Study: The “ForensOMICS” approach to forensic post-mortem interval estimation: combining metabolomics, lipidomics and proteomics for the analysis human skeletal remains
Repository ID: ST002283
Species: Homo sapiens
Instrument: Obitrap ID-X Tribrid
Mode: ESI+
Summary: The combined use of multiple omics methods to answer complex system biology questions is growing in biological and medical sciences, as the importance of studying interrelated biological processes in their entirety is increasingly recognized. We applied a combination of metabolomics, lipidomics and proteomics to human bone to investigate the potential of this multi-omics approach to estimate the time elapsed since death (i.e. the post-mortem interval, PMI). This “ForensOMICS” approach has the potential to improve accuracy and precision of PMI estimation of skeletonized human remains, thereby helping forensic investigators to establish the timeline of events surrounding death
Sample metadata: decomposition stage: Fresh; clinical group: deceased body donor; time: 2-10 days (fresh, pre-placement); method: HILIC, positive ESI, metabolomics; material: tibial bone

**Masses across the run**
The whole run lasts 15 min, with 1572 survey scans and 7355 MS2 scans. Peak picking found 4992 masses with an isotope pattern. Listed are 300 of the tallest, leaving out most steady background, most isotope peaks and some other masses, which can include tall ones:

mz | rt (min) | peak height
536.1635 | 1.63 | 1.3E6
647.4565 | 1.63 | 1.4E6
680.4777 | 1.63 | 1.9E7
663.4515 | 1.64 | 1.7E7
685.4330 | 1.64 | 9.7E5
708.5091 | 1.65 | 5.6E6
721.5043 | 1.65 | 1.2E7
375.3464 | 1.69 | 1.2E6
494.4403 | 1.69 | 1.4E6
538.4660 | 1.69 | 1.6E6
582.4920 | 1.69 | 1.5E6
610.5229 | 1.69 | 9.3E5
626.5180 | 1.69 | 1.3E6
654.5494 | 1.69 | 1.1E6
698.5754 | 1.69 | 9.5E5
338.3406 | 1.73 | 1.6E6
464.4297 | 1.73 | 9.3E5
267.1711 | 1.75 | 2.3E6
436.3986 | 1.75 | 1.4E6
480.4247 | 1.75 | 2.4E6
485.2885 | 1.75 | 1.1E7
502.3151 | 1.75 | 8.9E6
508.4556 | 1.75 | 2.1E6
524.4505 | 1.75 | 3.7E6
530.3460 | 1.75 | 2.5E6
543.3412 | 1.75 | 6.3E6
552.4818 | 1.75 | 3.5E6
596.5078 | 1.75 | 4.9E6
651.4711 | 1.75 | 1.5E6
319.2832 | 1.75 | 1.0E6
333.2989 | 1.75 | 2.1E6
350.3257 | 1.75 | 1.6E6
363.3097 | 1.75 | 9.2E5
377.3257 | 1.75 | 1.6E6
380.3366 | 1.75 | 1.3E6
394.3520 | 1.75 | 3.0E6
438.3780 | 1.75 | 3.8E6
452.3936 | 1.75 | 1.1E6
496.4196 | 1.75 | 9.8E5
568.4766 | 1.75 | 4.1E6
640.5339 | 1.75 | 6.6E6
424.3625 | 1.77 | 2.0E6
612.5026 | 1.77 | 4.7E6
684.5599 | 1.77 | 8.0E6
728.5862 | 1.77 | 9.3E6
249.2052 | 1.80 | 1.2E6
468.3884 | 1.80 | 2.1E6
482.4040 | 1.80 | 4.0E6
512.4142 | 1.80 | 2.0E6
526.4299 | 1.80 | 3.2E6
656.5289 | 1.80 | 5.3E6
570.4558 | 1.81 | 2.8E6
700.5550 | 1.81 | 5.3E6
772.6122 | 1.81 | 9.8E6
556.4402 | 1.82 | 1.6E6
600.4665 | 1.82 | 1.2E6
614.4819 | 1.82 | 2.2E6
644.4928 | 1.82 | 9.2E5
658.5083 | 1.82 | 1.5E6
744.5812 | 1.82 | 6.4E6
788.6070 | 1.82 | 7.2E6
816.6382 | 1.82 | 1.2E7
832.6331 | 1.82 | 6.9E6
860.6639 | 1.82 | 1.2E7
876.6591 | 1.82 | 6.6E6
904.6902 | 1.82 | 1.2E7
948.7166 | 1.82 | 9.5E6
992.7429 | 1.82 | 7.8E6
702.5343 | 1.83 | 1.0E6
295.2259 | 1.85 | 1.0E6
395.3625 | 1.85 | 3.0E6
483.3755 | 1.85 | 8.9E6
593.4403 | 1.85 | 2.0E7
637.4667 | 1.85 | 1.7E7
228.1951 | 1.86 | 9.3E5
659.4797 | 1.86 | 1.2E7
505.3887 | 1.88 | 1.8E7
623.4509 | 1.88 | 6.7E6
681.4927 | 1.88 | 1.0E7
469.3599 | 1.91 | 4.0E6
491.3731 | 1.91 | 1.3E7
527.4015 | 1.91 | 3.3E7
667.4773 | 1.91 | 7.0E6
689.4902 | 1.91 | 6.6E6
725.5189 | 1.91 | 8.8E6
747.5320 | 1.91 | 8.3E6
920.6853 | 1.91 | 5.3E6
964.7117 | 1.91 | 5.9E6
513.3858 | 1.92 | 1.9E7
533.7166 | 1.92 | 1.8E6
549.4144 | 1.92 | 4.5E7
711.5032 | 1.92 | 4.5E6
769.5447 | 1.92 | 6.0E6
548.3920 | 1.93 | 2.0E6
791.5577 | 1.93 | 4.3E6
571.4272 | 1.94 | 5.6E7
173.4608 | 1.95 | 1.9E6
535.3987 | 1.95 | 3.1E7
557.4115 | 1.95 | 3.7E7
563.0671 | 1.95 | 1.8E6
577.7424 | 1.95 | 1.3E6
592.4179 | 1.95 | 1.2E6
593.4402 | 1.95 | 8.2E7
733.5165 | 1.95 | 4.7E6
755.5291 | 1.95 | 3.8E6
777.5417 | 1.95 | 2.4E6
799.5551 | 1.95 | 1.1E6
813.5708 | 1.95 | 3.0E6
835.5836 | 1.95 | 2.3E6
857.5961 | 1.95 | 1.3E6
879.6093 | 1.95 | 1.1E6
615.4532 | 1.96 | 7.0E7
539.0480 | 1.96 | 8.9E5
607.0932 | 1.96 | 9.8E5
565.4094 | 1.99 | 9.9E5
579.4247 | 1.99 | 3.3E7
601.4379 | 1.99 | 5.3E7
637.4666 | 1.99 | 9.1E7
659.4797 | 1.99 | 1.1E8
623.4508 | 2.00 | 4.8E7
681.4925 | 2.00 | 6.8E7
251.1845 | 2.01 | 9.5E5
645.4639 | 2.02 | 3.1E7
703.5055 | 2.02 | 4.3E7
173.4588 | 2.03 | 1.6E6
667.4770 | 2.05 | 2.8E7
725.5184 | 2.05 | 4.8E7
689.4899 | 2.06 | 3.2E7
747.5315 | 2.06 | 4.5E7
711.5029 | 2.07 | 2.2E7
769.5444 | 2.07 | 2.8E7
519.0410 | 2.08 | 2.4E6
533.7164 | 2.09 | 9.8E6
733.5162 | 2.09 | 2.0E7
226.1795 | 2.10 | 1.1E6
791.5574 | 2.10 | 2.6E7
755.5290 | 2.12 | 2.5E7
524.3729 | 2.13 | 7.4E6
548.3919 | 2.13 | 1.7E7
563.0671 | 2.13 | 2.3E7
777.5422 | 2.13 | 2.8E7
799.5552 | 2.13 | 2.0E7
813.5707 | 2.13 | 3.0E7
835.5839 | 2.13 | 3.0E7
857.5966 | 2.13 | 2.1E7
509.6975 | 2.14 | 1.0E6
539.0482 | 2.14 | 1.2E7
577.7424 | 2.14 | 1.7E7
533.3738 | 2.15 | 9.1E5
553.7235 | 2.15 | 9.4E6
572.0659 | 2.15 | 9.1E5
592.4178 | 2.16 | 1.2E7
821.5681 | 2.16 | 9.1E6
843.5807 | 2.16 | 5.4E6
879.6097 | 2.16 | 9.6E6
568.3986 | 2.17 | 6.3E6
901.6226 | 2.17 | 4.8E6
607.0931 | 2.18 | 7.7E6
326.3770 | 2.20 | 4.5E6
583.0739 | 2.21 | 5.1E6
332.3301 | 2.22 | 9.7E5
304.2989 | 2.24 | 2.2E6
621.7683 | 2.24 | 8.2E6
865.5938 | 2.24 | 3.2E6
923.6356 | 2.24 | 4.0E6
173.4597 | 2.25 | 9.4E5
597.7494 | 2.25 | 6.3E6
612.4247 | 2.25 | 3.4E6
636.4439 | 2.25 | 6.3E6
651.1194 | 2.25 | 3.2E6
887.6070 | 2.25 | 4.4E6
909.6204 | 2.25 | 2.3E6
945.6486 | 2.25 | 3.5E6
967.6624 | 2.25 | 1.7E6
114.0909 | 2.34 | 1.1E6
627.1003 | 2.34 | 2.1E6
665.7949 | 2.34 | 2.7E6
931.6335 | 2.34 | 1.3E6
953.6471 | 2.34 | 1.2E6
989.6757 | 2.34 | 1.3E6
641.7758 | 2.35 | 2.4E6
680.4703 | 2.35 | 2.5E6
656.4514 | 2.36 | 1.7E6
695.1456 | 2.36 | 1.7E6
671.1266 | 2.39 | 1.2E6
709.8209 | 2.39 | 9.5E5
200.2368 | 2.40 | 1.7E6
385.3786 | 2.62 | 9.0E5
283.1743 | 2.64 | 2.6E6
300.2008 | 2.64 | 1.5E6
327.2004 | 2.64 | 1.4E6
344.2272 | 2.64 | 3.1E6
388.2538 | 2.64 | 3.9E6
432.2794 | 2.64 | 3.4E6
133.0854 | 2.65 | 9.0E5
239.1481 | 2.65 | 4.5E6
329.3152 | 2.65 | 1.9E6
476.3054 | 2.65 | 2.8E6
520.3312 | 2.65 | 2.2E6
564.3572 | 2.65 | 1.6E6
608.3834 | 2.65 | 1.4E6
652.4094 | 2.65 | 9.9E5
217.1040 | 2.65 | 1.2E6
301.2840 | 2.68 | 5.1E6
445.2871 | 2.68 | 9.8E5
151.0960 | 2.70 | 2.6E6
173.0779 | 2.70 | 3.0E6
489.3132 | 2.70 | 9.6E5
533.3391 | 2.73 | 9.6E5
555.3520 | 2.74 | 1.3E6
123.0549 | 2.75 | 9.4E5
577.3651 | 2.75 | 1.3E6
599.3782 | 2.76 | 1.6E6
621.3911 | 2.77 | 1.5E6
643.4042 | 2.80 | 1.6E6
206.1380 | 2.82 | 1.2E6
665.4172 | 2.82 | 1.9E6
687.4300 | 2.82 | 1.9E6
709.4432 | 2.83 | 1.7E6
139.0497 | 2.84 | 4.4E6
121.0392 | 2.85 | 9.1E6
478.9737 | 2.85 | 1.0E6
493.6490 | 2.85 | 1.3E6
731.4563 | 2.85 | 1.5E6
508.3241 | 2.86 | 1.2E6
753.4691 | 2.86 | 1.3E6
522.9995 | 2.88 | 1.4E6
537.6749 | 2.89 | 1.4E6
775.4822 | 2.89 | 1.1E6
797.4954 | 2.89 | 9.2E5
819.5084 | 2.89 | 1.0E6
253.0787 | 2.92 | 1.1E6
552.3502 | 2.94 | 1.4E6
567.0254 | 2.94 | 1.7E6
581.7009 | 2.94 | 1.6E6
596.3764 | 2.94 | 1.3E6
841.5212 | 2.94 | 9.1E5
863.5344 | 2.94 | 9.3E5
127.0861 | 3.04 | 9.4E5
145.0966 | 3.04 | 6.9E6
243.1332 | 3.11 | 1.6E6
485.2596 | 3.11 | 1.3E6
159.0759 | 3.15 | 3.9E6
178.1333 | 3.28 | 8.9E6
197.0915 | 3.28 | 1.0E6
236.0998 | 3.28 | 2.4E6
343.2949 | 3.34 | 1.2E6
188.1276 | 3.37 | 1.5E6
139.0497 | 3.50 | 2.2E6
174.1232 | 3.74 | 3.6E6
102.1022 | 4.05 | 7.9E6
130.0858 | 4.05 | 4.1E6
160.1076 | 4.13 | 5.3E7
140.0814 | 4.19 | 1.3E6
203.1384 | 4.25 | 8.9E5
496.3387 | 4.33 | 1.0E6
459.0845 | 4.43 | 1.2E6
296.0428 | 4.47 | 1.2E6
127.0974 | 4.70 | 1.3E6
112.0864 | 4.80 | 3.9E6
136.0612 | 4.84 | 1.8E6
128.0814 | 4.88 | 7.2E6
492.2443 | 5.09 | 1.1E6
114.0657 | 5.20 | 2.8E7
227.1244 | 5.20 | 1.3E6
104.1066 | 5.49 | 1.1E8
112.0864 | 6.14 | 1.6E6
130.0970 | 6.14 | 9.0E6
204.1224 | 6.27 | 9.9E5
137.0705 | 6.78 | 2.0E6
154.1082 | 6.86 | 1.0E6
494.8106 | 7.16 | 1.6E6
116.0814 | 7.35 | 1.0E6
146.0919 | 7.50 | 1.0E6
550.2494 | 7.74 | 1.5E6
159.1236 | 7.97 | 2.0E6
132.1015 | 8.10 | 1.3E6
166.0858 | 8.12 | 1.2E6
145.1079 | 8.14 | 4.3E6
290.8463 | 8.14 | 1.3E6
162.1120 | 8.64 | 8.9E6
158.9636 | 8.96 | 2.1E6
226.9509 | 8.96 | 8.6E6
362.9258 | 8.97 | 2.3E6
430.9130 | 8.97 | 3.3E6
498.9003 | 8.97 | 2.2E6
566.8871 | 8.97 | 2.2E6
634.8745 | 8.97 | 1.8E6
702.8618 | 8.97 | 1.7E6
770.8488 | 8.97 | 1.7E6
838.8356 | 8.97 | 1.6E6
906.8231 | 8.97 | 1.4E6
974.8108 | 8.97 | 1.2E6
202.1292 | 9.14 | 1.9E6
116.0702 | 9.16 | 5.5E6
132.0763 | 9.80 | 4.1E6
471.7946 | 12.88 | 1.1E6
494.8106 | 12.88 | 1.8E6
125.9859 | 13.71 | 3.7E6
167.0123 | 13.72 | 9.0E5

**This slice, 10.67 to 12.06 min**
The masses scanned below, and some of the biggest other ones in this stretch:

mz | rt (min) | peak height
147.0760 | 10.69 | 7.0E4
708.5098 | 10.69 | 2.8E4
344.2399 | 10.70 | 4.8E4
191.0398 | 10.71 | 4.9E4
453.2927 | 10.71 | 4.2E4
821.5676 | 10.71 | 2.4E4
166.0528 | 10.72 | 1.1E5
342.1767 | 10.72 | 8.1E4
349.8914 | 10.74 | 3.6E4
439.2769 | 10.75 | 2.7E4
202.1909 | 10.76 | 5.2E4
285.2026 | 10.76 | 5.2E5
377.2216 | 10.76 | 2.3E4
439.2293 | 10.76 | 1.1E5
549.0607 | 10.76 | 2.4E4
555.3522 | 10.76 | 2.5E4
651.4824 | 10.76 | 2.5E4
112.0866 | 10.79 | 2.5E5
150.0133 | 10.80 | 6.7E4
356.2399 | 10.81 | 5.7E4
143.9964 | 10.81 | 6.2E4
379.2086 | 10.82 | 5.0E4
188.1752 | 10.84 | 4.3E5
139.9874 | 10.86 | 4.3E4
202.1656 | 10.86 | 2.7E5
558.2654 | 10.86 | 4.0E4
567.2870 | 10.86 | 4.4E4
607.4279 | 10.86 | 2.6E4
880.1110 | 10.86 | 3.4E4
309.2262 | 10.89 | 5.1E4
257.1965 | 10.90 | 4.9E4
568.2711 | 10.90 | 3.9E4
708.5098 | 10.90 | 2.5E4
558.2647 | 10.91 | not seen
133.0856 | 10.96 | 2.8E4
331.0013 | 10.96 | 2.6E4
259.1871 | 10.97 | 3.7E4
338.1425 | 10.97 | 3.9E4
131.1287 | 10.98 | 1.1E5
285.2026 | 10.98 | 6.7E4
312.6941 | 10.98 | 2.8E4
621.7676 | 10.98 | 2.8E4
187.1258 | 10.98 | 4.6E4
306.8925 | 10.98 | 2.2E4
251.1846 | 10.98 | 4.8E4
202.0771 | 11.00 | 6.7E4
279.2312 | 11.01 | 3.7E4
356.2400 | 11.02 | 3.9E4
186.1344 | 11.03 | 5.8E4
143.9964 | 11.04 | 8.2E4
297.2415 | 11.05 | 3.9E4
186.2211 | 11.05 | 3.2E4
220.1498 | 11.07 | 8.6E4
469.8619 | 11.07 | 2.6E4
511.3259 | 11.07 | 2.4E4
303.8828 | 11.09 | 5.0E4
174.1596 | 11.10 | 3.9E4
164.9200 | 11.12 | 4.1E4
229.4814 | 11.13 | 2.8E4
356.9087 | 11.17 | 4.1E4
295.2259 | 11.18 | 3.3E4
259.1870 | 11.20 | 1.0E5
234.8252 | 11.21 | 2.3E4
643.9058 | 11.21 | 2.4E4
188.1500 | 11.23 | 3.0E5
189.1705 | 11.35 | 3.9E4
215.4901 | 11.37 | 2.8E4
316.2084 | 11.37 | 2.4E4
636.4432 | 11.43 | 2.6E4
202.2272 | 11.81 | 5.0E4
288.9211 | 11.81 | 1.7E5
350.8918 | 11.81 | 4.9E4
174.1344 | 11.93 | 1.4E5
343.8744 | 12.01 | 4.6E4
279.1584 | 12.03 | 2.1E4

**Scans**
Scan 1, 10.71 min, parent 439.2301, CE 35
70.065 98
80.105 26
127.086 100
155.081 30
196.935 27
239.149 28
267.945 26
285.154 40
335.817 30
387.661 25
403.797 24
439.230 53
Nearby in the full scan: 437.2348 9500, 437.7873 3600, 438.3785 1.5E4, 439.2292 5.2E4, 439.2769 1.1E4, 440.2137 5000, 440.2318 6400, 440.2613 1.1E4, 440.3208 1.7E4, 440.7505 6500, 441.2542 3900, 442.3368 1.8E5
Not annotated.

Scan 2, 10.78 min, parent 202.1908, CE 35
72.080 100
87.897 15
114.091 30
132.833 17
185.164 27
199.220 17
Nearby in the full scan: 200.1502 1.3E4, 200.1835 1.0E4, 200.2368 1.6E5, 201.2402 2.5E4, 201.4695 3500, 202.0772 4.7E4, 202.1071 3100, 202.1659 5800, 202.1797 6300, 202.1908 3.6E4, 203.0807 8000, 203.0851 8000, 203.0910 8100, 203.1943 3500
Likely N-[4-(4-aminobutylamino)butyl]acetamide, CC(=O)NCCCCNCCCCN (C10H23N3O, [M+H]+). (p = 0.70) The spectrum may be mixed.
Peak formulas, by exact mass: 185.164: C10H21N2O+ loss of NH3; 114.091: C6H12NO+ (*CCCCNC(C)=O); 72.080: C4H10N+ (*CCCCN)
Possible structures for C10H23N3O [M+H]+ (probability): N-[4-(4-aminobutylamino)butyl]acetamide, CC(=O)NCCCCNCCCCN: 0.70; something else: 0.30

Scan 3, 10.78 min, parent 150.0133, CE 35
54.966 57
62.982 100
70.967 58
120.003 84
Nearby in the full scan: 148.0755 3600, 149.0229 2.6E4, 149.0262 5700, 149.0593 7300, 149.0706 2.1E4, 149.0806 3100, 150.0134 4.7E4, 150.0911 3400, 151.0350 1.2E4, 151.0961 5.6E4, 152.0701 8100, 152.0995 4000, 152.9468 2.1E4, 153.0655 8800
Reads as inorganic or metal-containing ion. (p = 0.65)

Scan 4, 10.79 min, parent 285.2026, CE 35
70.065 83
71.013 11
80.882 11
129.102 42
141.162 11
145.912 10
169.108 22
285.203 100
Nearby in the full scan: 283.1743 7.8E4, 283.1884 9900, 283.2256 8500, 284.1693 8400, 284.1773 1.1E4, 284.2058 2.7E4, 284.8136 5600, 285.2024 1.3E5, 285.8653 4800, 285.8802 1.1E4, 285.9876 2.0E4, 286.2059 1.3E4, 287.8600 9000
C12H25N6O2+; most likely C12H24N6O2 as [M+H]+. No structure assigned. (p = 0.93). Likely class: Carboxylic acids and derivatives. A better scan would help confirm this.
Peak formulas, by exact mass: 285.203: precursor; 169.108: C7H13N4O+; 129.102: C6H13N2O+; 71.013: C3H3O2+; 70.065: C4H8N+
Possible structures for C12H24N6O2 [M+H]+ (probability): N=C(N)NCCCCNC(=O)C1CCCN1C(=O)CN (in silico): 0.20; something else: 0.80

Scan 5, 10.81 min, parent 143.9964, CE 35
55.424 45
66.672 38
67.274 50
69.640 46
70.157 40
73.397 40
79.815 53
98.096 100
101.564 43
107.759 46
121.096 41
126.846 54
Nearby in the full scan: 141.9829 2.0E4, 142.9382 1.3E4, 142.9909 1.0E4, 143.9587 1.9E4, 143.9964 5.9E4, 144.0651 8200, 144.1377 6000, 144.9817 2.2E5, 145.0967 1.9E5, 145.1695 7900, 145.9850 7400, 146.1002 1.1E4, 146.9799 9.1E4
Reads as inorganic or metal-containing ion. A better scan would help confirm this. (p = 0.78)

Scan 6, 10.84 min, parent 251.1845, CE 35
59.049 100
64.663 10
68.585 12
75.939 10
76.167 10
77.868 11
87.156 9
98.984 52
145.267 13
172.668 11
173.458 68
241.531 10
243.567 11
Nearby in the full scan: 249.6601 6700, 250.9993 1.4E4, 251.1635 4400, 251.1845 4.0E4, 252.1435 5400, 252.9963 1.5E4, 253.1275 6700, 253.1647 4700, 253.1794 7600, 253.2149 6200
C12H27O5+; most likely C12H26O5 as [M+H]+. No structure assigned. Some main peaks are unassigned, so the spectrum may be mixed.

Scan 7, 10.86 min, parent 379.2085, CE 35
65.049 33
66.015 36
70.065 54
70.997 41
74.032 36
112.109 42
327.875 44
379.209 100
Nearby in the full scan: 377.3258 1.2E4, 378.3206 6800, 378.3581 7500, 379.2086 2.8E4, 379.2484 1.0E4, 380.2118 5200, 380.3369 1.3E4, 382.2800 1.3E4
The ion is C17H27N6O4+. A better scan would help confirm this.

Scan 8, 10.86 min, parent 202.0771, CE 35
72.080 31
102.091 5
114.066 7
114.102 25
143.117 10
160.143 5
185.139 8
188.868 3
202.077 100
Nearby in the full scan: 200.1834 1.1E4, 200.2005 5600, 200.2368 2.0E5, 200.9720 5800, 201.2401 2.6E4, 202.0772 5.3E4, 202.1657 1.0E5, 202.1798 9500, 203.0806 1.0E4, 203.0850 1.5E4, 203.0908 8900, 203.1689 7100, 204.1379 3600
No annotation. The spectrum may be mixed.

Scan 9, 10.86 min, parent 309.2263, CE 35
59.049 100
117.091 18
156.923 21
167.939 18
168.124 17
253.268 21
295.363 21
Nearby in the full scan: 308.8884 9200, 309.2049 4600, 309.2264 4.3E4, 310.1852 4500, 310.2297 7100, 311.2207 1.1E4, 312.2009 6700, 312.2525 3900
Likely PPG (5), CC(O)COC(C)COC(C)COC(C)COC(C)CO (C15H32O6, [M+H]+). (p = 0.79). Likely class: Organooxygen compounds.
Peak formulas, by exact mass: 117.091: C6H13O2+; 59.049: C3H7O+
Possible structures for C15H32O6 [M+H]+ (probability): PPG (5), CC(O)COC(C)COC(C)COC(C)COC(C)CO: 0.79; something else: 0.21

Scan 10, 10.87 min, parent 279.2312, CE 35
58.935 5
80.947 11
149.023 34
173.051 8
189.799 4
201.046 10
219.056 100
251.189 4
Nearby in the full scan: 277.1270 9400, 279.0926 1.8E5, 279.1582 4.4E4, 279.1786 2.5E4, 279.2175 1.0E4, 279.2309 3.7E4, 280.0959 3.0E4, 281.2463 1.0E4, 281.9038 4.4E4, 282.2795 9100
Best ion formula, uncertain: C18H31O2+. Another ion of the same compound would help confirm this. The spectrum may be mixed.

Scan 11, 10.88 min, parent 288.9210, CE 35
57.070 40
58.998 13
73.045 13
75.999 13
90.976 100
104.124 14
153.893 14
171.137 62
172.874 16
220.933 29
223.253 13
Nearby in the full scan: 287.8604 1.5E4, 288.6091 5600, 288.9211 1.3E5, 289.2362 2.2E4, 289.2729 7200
No annotation.

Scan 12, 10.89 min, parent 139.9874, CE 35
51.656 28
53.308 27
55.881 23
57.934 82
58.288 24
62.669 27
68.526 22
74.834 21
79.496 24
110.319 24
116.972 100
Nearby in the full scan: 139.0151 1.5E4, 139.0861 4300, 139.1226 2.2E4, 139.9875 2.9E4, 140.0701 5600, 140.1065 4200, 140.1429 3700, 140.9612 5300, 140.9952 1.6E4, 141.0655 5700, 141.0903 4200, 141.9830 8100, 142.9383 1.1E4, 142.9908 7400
Reads as inorganic or metal-containing ion. (p = 0.80)

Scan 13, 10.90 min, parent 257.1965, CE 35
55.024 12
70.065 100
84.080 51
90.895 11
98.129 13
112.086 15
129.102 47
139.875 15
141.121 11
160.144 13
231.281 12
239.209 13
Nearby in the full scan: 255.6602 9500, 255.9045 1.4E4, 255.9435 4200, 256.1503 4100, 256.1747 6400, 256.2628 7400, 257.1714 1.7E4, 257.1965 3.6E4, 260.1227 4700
C12H25N4O2+; most likely C12H24N4O2 as [M+H]+. No structure assigned. (p = 0.87).
Peak formulas, by exact mass: 160.144: C7H18N3O+ loss of C5H7NO; 129.102: C6H13N2O+; 112.086: C5H10N3+; 84.080: C5H10N+; 70.065: C4H8N+
Possible structures for C12H24N4O2 [M+H]+ (probability): CNC(=O)C(CCCCN)NC(=O)C1CCCN1 (in silico): 0.16; something else: 0.84

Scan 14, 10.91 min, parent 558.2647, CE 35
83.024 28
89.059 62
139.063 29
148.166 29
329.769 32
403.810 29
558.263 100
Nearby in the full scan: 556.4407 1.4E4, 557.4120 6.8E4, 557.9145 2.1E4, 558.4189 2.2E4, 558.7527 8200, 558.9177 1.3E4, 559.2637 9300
The ion is C26H36N7O7+. A better scan would help confirm this.

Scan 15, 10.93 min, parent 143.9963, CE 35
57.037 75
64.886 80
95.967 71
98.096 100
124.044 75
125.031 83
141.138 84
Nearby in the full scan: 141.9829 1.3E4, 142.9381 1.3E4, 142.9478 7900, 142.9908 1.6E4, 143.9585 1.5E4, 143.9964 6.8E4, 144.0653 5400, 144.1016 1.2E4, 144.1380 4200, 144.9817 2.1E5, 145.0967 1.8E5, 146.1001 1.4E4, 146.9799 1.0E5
Reads as inorganic or metal-containing ion. A better scan would help confirm this. (p = 0.78)

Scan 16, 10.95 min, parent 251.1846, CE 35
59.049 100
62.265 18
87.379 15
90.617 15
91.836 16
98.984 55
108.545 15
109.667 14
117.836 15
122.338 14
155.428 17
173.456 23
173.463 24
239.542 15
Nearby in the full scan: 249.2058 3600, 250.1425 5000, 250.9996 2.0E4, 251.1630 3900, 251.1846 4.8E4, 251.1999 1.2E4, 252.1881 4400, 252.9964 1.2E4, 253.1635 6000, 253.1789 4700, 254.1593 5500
Best ion formula, uncertain: C12H27O5+. Some main peaks are unassigned, so the spectrum may be mixed.

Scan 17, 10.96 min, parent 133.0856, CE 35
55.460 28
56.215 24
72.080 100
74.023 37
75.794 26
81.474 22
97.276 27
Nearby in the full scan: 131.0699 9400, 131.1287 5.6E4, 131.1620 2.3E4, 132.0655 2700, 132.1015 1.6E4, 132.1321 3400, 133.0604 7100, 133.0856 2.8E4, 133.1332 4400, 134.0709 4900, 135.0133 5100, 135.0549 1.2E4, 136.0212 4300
The ion is C6H13O3+. A better scan would help confirm this. Some main peaks are unassigned, so the spectrum may be mixed.

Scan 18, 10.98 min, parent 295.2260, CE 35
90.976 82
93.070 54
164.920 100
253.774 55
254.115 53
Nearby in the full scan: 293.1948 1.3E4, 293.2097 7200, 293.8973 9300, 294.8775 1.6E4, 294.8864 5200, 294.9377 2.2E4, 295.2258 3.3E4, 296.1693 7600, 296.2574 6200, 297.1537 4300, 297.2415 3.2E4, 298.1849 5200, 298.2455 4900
The ion is C18H31O3+. A better scan would help confirm this. Some main peaks are unassigned, so the spectrum may be mixed. The spectrum may be mixed.

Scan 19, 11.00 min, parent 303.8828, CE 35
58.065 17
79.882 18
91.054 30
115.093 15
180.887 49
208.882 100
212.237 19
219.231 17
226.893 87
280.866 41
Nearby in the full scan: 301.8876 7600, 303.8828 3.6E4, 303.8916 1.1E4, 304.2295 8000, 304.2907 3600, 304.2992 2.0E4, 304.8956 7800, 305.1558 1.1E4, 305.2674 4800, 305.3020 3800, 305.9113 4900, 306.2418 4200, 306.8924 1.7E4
Reads as inorganic or metal-containing ion. (p = 0.80) The spectrum may be mixed.

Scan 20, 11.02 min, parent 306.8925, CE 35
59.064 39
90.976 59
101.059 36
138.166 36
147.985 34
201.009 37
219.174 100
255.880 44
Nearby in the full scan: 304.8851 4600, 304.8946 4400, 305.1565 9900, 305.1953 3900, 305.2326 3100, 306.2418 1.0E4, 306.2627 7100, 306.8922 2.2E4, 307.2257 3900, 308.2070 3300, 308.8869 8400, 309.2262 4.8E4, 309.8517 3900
Reads as inorganic or metal-containing ion. A better scan would help confirm this. (p = 0.73)

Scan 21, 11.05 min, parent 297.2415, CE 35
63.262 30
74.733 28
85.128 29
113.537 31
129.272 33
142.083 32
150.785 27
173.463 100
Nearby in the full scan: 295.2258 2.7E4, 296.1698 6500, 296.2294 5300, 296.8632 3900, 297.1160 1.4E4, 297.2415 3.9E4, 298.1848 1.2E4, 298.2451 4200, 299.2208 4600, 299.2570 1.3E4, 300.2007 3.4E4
The ion is C18H33O3+. A better scan would help confirm this. Some main peaks are unassigned, so the spectrum may be mixed.

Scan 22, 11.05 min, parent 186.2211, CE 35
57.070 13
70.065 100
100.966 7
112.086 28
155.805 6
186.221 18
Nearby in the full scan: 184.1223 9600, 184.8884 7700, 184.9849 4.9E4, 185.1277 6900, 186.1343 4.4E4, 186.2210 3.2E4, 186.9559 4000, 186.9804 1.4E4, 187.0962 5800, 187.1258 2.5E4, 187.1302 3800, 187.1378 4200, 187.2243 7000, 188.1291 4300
The ion is C12H28N+. The spectrum may be mixed.

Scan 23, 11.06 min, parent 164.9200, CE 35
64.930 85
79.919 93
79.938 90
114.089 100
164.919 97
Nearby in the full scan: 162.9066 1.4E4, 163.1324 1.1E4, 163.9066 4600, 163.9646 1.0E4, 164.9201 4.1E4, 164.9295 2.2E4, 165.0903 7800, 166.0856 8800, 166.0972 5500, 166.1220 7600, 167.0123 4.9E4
Reads as inorganic or metal-containing ion. (p = 0.65)

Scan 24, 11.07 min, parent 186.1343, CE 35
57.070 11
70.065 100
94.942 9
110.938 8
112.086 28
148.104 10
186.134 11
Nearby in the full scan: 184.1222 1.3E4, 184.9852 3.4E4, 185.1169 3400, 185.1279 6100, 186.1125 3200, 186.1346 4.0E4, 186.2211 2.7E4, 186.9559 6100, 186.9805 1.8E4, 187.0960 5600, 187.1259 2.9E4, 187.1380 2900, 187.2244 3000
Best ion formula, uncertain: C7H16N5O+. (p = 0.68).
Peak formulas, by exact mass: 186.134: precursor; 112.086: C5H10N3+ loss of C2H6N2O; 70.065: C4H8N+; 57.070: C4H9+

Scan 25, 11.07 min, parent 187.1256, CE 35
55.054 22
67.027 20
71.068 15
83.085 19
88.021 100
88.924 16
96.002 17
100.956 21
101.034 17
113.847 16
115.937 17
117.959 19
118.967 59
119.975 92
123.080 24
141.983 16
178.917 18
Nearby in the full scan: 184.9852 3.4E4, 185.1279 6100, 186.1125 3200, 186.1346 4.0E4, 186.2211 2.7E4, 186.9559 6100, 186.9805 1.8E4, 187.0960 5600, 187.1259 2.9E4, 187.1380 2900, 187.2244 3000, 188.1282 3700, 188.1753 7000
The ion is C9H19N2S+. A better scan would help confirm this. Some main peaks are unassigned, so the spectrum may be mixed. The spectrum may be mixed.

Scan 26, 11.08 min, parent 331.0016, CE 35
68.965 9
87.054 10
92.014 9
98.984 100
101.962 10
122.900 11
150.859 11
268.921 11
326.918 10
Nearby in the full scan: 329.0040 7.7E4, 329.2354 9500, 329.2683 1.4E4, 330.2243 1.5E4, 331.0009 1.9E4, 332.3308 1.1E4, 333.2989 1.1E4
Reads as inorganic or metal-containing ion. (p = 0.65)

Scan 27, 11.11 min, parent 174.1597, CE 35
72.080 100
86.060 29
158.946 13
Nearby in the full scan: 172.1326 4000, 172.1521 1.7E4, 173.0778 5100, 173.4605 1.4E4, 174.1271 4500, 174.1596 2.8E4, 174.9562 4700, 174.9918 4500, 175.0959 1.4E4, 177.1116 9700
C8H20N3O+; most likely C8H19N3O as [M+H]+. No structure assigned. (p = 0.83).
Peak formulas, by exact mass: 86.060: C4H8NO+ loss of C4H12N2; 72.080: C4H10N+
Possible structures for C8H19N3O [M+H]+ (probability): N-(4-aminobutyl)-3-(methylamino)propanamide, CNCCC(=O)NCCCCN (in silico): 0.07; N'-(4-aminobutyl)-3-methoxypropanimidamide, COCCC(N)=NCCCCN: 0.05; 4-amino-N-(4-aminobutyl)butanamide, NCCCCNC(=O)CCCN: 0.05; something else: 0.83

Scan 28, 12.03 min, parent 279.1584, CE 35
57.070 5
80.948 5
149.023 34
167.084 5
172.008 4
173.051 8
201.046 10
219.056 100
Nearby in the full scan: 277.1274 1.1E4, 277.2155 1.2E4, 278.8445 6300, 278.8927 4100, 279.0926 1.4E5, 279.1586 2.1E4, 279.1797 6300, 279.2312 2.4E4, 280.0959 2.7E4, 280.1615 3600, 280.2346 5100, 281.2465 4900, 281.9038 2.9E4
The ion is C16H23O4+. The spectrum may be mixed.

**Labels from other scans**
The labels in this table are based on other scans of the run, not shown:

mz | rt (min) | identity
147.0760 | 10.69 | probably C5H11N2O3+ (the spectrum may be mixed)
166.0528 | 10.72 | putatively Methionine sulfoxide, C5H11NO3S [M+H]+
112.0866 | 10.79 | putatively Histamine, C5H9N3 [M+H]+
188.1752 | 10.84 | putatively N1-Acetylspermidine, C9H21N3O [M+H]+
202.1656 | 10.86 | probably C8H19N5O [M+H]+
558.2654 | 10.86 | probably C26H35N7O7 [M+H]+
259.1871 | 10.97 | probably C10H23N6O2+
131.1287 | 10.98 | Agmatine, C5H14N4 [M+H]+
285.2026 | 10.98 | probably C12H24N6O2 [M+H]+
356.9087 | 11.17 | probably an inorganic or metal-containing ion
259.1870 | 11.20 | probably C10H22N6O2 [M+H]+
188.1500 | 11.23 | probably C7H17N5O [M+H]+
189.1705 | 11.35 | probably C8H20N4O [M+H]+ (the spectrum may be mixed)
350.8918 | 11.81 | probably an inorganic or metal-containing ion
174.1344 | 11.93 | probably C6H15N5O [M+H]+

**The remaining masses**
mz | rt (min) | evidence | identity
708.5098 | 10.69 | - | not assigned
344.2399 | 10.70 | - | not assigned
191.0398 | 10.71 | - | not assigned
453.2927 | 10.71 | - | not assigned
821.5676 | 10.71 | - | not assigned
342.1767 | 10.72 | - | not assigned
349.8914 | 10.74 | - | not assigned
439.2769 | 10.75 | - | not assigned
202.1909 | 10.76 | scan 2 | likely N-[4-(4-aminobutylamino)butyl]acetamide, C10H23N3O [M+H]+ (the spectrum may be mixed)
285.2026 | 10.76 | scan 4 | probably C12H24N6O2 [M+H]+
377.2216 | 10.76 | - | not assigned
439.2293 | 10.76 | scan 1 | not assigned
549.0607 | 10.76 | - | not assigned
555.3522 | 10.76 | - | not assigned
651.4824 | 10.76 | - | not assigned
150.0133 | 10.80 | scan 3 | probably an inorganic or metal-containing ion
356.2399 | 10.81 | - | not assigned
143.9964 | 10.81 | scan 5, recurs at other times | probably an inorganic or metal-containing ion (perhaps background, or a peak's tail)
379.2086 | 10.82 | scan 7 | probably C17H27N6O4+
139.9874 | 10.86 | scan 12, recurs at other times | probably an inorganic or metal-containing ion (perhaps background, or a peak's tail)
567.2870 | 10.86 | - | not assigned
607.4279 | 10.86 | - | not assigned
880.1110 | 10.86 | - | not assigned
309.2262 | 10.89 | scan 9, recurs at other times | likely PPG (5), C15H32O6 [M+H]+, usually a lab contaminant (perhaps background, or a peak's tail)
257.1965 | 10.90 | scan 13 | probably C12H24N4O2 [M+H]+
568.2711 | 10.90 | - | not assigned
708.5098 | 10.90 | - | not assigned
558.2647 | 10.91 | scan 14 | probably C26H36N7O7+ (not in the survey scan, so doubtful)
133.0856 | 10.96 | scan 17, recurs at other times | probably C6H13O3+ (the spectrum may be mixed) (perhaps background, or a peak's tail)
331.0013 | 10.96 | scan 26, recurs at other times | probably an inorganic or metal-containing ion (perhaps background, or a peak's tail)
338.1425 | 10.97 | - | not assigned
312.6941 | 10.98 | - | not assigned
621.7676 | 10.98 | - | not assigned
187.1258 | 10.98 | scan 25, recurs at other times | probably C9H19N2S+ (the spectrum may be mixed) (perhaps background, or a peak's tail)
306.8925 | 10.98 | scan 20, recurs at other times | probably an inorganic or metal-containing ion (perhaps background, or a peak's tail)
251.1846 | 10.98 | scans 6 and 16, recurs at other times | probably C12H26O5 [M+H]+ (the spectrum may be mixed) (perhaps background, or a peak's tail)
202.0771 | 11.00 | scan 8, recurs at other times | not assigned (perhaps background, or a peak's tail)
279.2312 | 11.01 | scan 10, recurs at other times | tentatively C18H31O2+ (the spectrum may be mixed) (perhaps background, or a peak's tail)
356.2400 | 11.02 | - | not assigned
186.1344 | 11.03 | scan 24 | tentatively C7H16N5O+
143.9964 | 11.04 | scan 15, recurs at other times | probably an inorganic or metal-containing ion (perhaps background, or a peak's tail)
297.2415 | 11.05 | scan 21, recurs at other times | probably C18H33O3+ (the spectrum may be mixed) (perhaps background, or a peak's tail)
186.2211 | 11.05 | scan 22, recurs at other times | probably C12H28N+ (the spectrum may be mixed) (perhaps background, or a peak's tail)
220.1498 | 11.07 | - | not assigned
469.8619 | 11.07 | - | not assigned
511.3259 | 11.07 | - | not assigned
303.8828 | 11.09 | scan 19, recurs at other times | probably an inorganic or metal-containing ion (perhaps background, or a peak's tail)
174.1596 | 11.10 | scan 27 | probably C8H19N3O [M+H]+
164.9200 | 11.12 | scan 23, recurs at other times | probably an inorganic or metal-containing ion (perhaps background, or a peak's tail)
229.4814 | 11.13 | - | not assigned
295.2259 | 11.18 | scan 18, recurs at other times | probably C18H31O3+ (the spectrum may be mixed) (perhaps background, or a peak's tail)
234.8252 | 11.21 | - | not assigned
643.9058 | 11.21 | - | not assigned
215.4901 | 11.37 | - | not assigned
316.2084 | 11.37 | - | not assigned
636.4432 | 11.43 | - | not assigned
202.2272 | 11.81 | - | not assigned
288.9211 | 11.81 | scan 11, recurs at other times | not assigned (perhaps background, or a peak's tail)
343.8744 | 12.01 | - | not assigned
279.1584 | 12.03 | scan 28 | probably C16H23O4+ (the spectrum may be mixed)